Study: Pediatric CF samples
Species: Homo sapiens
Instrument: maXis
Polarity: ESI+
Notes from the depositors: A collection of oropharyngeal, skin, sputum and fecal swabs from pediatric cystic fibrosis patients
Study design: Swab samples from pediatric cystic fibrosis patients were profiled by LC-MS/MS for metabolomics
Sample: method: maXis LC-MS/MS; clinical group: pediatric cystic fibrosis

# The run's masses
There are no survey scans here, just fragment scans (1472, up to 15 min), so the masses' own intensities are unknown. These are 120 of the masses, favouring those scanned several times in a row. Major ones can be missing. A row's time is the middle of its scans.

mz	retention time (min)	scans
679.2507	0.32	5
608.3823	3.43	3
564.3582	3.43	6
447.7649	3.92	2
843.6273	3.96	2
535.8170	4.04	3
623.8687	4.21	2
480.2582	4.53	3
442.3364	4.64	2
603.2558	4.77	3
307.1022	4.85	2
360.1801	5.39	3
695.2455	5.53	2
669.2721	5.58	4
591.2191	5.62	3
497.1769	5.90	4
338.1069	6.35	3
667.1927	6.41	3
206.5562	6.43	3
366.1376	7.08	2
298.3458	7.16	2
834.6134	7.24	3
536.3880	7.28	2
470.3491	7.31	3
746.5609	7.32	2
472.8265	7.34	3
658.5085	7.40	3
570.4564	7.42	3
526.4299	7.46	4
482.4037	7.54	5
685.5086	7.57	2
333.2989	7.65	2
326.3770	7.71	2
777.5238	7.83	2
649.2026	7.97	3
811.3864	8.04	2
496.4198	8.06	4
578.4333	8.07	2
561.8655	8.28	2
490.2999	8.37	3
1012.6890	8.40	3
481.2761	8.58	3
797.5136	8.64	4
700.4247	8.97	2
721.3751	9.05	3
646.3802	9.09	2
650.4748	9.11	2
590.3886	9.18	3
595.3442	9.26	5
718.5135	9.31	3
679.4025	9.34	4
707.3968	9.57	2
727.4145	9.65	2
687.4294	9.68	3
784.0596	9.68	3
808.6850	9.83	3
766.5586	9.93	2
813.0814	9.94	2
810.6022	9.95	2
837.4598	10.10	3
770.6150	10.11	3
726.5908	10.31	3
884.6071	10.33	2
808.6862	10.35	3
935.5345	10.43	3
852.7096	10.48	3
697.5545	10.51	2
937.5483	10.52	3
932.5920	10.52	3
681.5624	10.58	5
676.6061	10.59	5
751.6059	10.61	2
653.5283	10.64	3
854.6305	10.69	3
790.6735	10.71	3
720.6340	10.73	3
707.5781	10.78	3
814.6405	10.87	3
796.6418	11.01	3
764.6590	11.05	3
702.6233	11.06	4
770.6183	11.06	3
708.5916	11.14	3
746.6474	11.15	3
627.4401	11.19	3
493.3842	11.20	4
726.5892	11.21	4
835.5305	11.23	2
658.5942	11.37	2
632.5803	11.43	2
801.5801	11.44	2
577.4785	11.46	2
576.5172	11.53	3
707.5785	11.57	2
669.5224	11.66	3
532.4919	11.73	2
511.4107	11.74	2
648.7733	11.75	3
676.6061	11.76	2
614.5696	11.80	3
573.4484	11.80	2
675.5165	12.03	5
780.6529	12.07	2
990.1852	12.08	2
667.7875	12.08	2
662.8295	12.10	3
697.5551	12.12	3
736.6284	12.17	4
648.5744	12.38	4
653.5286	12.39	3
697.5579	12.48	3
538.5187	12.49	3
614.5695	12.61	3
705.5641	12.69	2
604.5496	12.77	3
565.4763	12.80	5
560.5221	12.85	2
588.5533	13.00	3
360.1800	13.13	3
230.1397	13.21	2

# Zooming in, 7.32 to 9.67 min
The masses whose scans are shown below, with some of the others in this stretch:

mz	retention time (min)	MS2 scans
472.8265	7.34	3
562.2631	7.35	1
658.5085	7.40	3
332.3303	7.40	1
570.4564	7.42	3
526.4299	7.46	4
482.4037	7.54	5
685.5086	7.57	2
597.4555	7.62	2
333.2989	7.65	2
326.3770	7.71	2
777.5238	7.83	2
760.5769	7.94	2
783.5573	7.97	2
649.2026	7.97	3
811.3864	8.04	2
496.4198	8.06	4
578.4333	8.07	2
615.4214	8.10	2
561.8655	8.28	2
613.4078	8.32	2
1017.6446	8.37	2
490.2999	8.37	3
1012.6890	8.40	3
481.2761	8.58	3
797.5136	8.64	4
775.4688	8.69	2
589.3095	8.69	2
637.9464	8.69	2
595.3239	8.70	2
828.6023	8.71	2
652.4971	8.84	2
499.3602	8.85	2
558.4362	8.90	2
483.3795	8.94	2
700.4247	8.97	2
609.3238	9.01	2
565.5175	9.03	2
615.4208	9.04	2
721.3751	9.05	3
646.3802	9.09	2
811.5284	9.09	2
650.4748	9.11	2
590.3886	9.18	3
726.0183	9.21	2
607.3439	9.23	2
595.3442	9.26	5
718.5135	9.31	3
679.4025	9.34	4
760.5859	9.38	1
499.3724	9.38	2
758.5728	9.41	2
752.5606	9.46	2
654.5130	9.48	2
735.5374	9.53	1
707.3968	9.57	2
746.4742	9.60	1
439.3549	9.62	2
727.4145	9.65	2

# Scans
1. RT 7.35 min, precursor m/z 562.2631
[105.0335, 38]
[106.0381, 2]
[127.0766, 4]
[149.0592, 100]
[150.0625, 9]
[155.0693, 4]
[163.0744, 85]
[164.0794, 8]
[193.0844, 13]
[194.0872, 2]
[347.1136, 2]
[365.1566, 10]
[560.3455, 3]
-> Likely formula C29H36O10 ([M+NH4]+, ion C29H40NO10+).
Annotated peaks: 105.0335 C7H5O+ | 149.0592 C9H9O2+ | 155.0693 C8H11O3+ | 163.0744 C10H11O2+ | 193.0844 C11H13O3+ | 365.1566 C19H25O7+ loss of C10H15NO3

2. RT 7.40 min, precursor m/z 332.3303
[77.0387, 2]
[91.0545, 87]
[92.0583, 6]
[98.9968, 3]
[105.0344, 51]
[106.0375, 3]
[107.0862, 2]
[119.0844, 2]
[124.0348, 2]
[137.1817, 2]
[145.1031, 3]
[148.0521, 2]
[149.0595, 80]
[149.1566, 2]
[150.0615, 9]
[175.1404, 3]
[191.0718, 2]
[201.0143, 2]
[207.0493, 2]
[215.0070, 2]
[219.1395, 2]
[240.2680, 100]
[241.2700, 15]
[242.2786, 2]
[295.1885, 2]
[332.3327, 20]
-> Composition C23H42N+; not identified further. Likely class: Benzene and substituted derivatives.
Annotated peaks: 91.0545 C7H7+ | 240.2680 C16H34N+ loss of C7H8 | 332.3327 C23H42N+ (precursor)

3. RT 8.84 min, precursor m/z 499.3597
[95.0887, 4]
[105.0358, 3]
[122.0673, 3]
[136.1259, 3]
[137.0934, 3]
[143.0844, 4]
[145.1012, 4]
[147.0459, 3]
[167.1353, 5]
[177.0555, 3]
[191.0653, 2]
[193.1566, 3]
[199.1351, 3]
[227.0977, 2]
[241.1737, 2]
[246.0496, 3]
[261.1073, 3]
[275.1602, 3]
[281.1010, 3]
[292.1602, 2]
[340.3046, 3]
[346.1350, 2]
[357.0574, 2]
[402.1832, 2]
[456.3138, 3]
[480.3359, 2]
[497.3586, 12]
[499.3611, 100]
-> Ion formula probably C26H52NaO7+. Another ion of the same compound would help confirm this.

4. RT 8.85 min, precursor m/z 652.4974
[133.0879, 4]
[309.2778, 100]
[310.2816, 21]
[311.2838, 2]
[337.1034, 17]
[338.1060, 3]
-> [M+NH4]+ of C34H66O10; a weak lead is CCCCCCCCC=CCCCCCCCC(=O)OCCOCCOCCOCCOCCOCCOCCOCCO or something close to it.
Annotated peaks: 309.2778 C20H37O2+

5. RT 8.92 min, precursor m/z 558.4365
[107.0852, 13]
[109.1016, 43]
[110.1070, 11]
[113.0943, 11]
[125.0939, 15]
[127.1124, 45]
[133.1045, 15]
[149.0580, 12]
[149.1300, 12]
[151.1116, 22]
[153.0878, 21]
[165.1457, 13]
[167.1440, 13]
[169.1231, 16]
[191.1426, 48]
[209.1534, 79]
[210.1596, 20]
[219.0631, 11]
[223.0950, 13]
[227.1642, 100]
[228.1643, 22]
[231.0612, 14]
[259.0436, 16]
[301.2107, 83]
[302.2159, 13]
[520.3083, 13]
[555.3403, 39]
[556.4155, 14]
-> Ion formula probably C31H60NO7+. A better scan would help confirm this.

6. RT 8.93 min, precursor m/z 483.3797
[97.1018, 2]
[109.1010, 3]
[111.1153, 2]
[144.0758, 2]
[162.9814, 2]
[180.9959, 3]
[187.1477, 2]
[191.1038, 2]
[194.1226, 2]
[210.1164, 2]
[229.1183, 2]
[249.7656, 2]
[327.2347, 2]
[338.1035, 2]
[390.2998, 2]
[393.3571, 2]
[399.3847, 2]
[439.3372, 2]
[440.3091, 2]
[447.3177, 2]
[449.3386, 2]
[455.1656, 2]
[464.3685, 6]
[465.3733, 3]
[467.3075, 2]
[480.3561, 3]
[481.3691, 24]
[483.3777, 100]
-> Ion formula probably C30H52NaO3+. A better scan would help confirm this.

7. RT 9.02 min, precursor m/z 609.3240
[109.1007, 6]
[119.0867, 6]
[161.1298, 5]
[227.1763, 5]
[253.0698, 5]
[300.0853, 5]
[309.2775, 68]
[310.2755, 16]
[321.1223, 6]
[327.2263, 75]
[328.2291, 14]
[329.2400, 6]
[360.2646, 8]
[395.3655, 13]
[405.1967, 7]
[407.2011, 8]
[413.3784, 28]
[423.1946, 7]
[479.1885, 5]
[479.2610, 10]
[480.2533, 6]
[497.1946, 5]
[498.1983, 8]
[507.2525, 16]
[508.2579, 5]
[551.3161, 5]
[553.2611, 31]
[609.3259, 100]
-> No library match. Formula: undetermined. Mass differences fit C4H8 to 553.2611. Small ions: 109.1007 C8H13+.

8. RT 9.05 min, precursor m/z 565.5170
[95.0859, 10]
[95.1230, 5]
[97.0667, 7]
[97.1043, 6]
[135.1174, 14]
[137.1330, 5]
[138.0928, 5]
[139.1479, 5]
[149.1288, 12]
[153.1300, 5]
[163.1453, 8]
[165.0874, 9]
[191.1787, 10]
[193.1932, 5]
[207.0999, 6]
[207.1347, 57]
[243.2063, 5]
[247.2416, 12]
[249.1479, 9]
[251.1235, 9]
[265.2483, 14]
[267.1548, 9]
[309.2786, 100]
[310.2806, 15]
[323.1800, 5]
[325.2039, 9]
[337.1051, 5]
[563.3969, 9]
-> Composition C36H69O4+; not identified further.
Annotated peaks: 95.0859 C7H11+ | 135.1174 C10H15+ | 137.1330 C10H17+ | 139.1479 C10H19+ | 191.1787 C14H23+ | 247.2416 C18H31+ | 309.2786 C20H37O2+

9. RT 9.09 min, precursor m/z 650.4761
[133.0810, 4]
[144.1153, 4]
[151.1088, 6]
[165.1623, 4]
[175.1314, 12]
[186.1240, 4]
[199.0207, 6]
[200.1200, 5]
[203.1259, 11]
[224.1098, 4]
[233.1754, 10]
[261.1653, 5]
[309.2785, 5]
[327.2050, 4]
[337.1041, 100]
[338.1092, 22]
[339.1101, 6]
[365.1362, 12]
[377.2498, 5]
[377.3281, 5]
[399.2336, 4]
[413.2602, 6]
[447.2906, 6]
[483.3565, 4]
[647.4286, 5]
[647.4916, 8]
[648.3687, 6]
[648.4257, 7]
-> Ion formula probably C34H69NO8P+. A better scan would help confirm this.
Annotated peaks: 165.1623 C12H21+ | 175.1314 C9H19O3+ | 309.2785 C20H37O2+ | 337.1041 C13H22O8P+

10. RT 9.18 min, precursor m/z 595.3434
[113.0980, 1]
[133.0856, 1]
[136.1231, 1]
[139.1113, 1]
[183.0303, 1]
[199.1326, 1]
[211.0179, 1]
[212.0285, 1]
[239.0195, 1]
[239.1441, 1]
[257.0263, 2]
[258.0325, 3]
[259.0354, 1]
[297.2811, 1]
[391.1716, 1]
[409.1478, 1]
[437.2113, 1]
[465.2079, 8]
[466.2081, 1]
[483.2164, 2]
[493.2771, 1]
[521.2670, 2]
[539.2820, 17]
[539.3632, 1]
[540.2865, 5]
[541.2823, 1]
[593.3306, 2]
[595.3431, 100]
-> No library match. Formula: undetermined. Mass differences fit C4H8 to 539.2820. Small ions: 139.1113 C9H15O+.

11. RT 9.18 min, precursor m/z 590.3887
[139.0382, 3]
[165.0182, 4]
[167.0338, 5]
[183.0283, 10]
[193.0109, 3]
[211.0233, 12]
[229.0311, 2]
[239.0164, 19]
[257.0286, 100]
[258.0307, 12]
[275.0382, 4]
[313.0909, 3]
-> Ion formula probably C30H56NO10+.
Annotated peaks: 167.0338 C8H7O4+ | 183.0283 C8H7O5+ | 211.0233 C9H7O6+ | 257.0286 C10H9O8+ | 275.0382 C10H11O9+

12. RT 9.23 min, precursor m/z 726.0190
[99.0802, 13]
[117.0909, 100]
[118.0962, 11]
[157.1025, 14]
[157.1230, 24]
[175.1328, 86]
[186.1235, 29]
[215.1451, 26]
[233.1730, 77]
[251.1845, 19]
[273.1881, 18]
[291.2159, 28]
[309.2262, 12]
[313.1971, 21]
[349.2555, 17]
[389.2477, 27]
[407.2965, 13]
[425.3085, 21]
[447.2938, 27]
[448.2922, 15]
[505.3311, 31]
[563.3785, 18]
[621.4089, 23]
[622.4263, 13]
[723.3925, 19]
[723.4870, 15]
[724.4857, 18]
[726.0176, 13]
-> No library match. Formula: undetermined. Small ions: 117.0909 C6H13O2+, 99.0802 C6H11O+.

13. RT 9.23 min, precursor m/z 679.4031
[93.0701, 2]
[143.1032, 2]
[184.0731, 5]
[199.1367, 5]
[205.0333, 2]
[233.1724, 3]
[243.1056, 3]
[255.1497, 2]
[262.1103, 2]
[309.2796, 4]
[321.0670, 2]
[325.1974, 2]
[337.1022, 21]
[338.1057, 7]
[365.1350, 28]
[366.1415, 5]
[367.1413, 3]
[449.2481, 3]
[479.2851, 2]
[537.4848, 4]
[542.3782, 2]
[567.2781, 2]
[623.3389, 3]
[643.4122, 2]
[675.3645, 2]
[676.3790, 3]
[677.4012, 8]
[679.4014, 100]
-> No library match. Formula: undetermined. Mass differences fit C4H8 to 623.3389. Small ions: 93.0701 C7H9+.

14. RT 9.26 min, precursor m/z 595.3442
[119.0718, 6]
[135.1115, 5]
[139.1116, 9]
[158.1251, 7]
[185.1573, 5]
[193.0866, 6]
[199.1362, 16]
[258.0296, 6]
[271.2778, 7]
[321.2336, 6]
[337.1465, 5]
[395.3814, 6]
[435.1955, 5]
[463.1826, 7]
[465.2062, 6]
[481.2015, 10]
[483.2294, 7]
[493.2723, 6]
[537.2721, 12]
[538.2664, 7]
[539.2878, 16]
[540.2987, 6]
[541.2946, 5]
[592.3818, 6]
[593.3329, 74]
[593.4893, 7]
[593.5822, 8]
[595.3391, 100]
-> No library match. Formula: undetermined. Small ions: 139.1116 C9H15O+.

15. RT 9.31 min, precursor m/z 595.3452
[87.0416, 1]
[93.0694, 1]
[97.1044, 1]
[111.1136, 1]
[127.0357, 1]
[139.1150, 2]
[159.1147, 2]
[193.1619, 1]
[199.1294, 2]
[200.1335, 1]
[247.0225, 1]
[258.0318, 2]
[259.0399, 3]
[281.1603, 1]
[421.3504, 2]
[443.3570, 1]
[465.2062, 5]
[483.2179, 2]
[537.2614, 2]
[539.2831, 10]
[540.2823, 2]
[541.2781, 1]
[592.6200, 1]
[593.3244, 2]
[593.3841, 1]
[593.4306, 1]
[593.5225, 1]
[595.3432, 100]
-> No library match. Formula: undetermined. Mass differences fit C4H8 to 539.2831. Small ions: 93.0694 C7H9+.

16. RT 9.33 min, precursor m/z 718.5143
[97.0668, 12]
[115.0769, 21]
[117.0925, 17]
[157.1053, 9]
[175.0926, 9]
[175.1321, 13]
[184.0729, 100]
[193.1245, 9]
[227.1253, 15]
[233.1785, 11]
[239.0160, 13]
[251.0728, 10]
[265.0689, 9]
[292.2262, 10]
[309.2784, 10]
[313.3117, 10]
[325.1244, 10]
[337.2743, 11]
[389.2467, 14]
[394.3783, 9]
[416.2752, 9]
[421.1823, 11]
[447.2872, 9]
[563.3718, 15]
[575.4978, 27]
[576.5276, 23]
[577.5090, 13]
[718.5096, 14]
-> Tentatively the lipid LPC 34:6 (C42H74NO7P, [M+H-H2O]+).
Annotated peaks: 175.1321 C9H19O3+ | 184.0729 C5H15NO4P+ | 292.2262 C18H30NO2+ | 309.2784 C20H37O2+ | 337.2743 C21H37O3+ | 389.2467 C27H33O2+ | 447.2872 C23H44O6P+ | 563.3718 C32H54NO5P+• | 718.5096 C42H73NO6P+ (precursor)

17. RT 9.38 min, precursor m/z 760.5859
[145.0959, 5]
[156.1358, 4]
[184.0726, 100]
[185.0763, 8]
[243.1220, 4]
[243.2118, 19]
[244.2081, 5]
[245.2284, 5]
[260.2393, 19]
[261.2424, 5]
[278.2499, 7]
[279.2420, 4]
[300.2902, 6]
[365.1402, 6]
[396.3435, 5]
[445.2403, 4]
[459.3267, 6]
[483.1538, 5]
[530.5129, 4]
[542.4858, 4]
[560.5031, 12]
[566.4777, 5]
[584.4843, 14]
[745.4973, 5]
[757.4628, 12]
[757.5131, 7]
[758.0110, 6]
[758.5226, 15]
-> Tentatively the lipid PC 34:1 (C42H82NO8P, [M+H]+). A better scan would help confirm this.
Annotated peaks: 184.0726 C5H15NO4P+ | 243.1220 C12H19O5+ | 300.2902 C18H38NO2+ | 560.5031 C36H66NO3+ | 566.4777 C34H64NO5+ loss of C8H19O3P

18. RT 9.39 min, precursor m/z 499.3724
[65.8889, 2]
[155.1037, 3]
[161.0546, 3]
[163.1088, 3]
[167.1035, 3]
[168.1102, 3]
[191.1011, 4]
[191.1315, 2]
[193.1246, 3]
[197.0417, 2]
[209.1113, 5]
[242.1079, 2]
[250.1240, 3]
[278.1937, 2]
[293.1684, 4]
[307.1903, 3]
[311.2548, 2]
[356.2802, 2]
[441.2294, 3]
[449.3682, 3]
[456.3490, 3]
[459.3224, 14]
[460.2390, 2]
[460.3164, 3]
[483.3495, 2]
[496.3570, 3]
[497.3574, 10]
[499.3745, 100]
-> Ion formula probably C30H52NaO4+. A better scan would help confirm this.

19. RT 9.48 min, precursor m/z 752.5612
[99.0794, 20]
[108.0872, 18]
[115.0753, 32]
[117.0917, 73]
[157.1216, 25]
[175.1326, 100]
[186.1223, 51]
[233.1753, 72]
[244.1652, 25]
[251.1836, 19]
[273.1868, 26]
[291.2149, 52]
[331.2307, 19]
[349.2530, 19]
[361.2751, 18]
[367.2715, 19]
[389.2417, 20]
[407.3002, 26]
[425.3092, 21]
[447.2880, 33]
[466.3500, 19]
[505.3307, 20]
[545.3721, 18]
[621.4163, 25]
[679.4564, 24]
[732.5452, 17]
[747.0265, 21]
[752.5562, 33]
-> Ion formula probably C43H79NO7P+. A better scan would help confirm this.

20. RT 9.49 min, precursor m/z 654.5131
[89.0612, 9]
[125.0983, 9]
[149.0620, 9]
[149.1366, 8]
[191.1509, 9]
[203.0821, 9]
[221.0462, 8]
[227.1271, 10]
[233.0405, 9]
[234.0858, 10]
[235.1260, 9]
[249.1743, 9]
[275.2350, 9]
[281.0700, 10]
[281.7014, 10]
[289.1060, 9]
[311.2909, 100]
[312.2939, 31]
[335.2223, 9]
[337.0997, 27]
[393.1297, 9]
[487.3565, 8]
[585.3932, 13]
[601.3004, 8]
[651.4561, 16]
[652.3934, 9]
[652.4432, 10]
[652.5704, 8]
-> Ion formula probably C34H72NO10+. A better scan would help confirm this. Some main peaks are unassigned, so the spectrum may be mixed.

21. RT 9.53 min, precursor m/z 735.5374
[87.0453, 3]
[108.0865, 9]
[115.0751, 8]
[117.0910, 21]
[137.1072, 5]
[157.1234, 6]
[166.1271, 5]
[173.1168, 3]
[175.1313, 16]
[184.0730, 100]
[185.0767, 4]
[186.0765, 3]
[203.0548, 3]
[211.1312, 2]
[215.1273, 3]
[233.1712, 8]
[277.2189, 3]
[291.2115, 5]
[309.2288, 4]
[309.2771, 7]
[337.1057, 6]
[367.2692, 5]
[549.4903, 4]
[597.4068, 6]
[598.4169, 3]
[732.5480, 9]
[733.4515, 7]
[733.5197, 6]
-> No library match. Formula: undetermined. Small ions: 137.1072 C8H13N2+, 117.0910 C6H13O2+, 115.0751 C6H11O2+.

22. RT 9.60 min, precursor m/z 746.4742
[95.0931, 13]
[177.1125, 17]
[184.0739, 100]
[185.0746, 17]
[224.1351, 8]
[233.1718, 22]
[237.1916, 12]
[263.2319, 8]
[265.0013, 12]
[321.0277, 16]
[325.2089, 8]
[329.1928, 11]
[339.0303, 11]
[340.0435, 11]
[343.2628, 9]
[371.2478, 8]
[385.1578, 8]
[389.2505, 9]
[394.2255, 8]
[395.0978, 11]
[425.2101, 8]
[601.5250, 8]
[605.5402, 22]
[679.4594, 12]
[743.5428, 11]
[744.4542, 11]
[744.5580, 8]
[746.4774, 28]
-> Fragments are those of a phosphatidylcholine. Mass fits PC 34:8, C42H68NO8P, as [M+H]+.
Annotated peaks: 343.2628 C23H35O2+ | 385.1578 C29H21O+ | 746.4774 C42H69NO8P+ (precursor)

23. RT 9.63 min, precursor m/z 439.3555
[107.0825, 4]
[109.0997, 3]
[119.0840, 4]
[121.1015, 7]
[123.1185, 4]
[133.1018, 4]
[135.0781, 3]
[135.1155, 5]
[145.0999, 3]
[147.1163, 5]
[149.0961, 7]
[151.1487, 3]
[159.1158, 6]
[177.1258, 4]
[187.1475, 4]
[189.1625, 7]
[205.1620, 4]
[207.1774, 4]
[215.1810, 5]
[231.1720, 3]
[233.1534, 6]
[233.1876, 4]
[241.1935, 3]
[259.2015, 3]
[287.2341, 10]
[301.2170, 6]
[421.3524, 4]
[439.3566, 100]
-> Composition C30H47O2+; not identified further.

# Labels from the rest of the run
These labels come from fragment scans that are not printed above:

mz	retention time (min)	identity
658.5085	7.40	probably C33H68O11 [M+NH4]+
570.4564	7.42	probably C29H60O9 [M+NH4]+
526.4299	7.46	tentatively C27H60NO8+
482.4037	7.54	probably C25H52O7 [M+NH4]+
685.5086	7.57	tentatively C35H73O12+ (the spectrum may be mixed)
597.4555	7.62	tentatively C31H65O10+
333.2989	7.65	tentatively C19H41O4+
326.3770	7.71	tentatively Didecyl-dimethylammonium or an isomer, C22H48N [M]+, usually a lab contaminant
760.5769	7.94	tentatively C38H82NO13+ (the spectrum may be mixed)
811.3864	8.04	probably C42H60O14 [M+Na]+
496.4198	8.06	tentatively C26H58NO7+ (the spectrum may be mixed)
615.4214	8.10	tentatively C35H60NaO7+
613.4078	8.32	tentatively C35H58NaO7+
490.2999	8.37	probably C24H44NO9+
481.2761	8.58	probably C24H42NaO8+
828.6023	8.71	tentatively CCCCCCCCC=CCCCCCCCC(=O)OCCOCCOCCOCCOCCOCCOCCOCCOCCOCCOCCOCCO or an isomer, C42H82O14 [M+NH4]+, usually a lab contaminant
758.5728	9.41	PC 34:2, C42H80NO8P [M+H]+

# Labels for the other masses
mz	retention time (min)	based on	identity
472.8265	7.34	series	likely a PEG-type polymer or detergent, one of a series 44.026 Da apart in neutral mass
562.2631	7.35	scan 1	probably C29H36O10 [M+NH4]+
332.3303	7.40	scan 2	C23H42N+
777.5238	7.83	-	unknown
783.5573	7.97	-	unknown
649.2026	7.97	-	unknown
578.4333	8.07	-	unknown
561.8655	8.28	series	likely a PEG-type polymer or detergent, one of a series 44.026 Da apart in neutral mass
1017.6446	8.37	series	likely a PEG-type polymer or detergent, one of a series 44.026 Da apart in neutral mass
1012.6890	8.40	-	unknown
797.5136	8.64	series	likely a PEG-type polymer or detergent, one of a series 44.026 Da apart in neutral mass
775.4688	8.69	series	likely a PEG-type polymer or detergent, one of a series 44.026 Da apart in neutral mass
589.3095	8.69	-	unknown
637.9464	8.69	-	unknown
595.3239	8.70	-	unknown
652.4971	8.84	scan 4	tentatively CCCCCCCCC=CCCCCCCCC(=O)OCCOCCOCCOCCOCCOCCOCCOCCO or an isomer, C34H66O10 [M+NH4]+, usually a lab contaminant
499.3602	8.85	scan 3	tentatively C26H52NaO7+
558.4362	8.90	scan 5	tentatively C31H60NO7+
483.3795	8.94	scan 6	tentatively C30H52NaO3+
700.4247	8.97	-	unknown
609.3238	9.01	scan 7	unknown
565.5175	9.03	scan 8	C36H69O4+
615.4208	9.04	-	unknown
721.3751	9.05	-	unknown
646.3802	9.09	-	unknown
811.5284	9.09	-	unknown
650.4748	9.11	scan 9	tentatively C34H69NO8P+
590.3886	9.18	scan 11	tentatively C30H56NO10+
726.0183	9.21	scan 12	unknown
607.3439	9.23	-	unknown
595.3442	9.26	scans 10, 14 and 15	unknown
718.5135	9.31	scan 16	tentatively LPC 34:6, C42H74NO7P [M+H-H2O]+
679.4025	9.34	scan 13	unknown
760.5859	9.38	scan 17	tentatively PC 34:1, C42H82NO8P [M+H]+
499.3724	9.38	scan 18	tentatively C30H52NaO4+
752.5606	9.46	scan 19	tentatively C43H79NO7P+
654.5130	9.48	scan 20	tentatively C34H72NO10+ (the spectrum may be mixed)
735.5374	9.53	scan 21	unknown
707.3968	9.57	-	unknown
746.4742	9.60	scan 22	PC 34:8, C42H68NO8P [M+H]+
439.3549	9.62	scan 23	probably C30H47O2+
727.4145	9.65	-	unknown